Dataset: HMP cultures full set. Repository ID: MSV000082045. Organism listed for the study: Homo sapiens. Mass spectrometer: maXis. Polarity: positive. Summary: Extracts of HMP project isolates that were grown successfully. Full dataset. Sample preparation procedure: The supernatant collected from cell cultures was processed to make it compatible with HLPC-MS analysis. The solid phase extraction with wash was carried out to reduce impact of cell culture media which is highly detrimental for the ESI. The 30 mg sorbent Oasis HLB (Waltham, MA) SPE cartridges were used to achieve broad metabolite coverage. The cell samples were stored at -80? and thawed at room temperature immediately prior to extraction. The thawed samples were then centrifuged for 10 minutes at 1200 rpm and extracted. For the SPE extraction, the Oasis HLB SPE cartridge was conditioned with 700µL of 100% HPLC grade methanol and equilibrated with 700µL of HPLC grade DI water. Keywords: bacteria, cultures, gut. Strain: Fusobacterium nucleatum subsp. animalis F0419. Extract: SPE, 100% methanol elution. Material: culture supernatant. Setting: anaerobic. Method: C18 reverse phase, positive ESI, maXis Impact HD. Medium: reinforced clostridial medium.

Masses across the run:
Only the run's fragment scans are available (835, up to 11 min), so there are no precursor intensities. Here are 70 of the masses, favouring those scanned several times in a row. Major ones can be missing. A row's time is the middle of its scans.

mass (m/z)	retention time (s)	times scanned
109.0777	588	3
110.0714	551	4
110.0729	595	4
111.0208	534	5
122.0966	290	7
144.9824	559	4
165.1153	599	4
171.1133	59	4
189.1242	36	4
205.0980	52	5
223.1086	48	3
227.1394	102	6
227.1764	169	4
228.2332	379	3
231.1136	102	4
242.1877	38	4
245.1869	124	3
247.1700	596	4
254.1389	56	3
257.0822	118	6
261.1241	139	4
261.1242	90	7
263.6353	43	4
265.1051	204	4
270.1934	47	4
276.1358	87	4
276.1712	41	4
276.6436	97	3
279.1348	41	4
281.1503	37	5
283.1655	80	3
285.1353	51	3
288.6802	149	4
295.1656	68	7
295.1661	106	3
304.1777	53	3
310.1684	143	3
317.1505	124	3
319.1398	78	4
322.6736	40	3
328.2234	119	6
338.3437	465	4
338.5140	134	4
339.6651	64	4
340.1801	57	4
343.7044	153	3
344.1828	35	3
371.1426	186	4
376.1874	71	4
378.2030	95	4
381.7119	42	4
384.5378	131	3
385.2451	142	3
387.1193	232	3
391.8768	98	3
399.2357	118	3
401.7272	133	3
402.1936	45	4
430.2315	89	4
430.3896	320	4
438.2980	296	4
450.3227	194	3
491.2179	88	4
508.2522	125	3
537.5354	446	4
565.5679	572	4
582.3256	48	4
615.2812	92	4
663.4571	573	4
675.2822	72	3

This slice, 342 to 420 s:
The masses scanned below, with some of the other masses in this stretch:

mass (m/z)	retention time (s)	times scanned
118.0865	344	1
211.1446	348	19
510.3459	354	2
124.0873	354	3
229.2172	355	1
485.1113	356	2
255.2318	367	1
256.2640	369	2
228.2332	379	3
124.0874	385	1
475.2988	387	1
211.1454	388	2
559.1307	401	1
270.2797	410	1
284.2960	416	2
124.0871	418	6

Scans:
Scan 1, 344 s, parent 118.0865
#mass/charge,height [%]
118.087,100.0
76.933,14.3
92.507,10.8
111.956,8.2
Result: Ion formula probably C5H12NO2+.

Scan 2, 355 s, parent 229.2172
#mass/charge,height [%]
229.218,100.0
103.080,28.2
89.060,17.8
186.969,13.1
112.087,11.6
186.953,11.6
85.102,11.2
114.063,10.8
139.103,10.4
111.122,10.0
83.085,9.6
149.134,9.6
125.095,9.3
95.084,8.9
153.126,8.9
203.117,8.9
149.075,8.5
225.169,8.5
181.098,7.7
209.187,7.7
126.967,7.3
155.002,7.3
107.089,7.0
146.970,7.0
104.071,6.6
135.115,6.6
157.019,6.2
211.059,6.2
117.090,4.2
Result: Likely formula C14H28O2 ([M+H]+, ion C14H29O2+).

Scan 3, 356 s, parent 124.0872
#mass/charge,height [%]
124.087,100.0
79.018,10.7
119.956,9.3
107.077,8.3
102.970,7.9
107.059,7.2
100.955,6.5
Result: Ion formula C6H10N3+; adduct and structure open. This scan alone may not settle the call.

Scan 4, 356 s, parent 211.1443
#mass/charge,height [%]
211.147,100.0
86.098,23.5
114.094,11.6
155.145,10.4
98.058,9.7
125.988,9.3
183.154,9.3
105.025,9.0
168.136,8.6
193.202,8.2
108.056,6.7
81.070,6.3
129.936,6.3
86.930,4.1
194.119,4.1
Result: Mass differences fit NH3 to 194.119. Fragments with one fitting formula: 86.098 C5H12N+, 81.070 C6H9+.

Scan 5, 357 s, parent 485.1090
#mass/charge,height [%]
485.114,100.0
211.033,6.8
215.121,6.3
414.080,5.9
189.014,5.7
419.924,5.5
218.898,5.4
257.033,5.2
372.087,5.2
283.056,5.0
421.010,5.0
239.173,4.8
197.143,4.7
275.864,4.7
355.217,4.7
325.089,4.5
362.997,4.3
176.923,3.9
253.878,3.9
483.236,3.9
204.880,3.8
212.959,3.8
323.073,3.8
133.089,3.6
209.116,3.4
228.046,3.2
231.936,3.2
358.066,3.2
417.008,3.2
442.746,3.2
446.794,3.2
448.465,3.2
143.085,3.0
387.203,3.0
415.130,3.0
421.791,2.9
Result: Ion formula probably C23H21F3N2NaO3S+. This ion alone may not settle the call.

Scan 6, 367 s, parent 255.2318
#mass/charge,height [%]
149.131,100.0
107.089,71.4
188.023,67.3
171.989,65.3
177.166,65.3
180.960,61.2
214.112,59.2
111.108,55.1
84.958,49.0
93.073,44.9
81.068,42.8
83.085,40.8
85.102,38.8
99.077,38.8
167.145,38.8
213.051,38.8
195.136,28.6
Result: Likely formula C16H30O2 ([M+H]+, ion C16H31O2+). Some main peaks are unassigned, so the spectrum may be mixed.

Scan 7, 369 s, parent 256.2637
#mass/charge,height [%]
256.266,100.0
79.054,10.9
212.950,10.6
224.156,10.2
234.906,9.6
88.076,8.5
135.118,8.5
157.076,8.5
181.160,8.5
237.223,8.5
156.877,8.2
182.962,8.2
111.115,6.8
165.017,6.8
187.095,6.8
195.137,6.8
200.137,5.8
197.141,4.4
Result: Ion formula probably C16H34NO+.

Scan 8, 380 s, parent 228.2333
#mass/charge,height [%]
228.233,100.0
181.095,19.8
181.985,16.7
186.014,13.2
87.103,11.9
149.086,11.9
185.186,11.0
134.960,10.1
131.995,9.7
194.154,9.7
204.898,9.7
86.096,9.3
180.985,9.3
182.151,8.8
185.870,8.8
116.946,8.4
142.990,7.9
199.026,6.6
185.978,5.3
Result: Ion formula probably C14H30NO+. This scan alone may not settle the call.

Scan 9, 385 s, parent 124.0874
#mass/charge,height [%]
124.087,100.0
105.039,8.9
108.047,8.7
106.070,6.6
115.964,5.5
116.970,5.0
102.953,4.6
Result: Ion formula probably C6H10N3+. This scan alone may not settle the call.

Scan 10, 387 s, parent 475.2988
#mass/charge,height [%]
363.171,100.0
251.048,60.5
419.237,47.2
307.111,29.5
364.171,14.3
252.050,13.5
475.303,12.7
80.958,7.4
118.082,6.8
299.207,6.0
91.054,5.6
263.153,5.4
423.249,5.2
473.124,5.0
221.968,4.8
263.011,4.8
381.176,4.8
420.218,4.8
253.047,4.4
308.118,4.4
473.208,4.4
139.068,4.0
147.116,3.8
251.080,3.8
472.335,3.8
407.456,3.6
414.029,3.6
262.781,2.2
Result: Likely formula C28H43O4P ([M+H]+, ion C28H44O4P+). (p = 0.87).
Annotated peaks:
91.054 C7H7+
307.111 C16H20O4P+
363.171 C20H28O4P+
419.237 C24H36O4P+ (loss of C4H8)
475.303 C28H44O4P+ precursor

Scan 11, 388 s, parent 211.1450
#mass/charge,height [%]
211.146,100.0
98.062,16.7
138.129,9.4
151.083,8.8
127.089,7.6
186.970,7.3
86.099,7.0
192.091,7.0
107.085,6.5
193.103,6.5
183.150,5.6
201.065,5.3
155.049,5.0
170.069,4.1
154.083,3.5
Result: Mass differences fit CO to 183.150. Fragments with one fitting formula: 138.129 C9H16N+, 107.085 C8H11+.

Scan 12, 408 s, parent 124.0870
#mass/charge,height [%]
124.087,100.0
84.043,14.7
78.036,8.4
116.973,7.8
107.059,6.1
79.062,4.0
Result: Likely formula C6H9N3 ([M+H]+, ion C6H10N3+).

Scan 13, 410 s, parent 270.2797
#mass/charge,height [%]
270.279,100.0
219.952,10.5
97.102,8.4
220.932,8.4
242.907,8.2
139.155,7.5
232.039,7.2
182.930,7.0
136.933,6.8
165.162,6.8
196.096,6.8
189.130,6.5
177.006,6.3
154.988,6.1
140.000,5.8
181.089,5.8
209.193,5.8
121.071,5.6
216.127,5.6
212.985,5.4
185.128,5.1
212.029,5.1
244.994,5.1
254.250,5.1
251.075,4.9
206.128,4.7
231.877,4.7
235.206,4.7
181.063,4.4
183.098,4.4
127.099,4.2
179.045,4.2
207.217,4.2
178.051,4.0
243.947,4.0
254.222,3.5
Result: Ion formula probably C17H36NO+. This scan alone may not settle the call.

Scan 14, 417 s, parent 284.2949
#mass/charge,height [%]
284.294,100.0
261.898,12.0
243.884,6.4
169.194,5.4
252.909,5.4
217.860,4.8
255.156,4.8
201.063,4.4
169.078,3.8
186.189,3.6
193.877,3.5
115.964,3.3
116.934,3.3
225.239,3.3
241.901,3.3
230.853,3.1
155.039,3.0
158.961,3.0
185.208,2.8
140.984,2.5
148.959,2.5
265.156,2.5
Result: Ion formula probably C18H38NO+.

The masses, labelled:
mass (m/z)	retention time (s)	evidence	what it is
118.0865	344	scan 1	tentatively C5H12NO2+
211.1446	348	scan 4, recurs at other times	not assigned (perhaps background, or a peak's tail)
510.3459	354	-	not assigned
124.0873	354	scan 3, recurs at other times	probably C6H10N3+ (perhaps background, or a peak's tail)
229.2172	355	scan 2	probably C14H28O2 [M+H]+
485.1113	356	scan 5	tentatively C23H21F3N2NaO3S+
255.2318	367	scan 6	probably C16H30O2 [M+H]+ (the spectrum may be mixed)
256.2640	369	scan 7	tentatively C16H34NO+
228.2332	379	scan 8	tentatively C14H30NO+
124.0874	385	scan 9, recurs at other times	tentatively C6H10N3+ (perhaps background, or a peak's tail)
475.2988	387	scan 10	probably C28H43O4P [M+H]+
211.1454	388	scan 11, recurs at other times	not assigned (perhaps background, or a peak's tail)
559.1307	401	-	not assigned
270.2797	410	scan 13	tentatively C17H36NO+
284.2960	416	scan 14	tentatively C18H38NO+
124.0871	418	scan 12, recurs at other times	probably C6H9N3 [M+H]+ (perhaps background, or a peak's tail)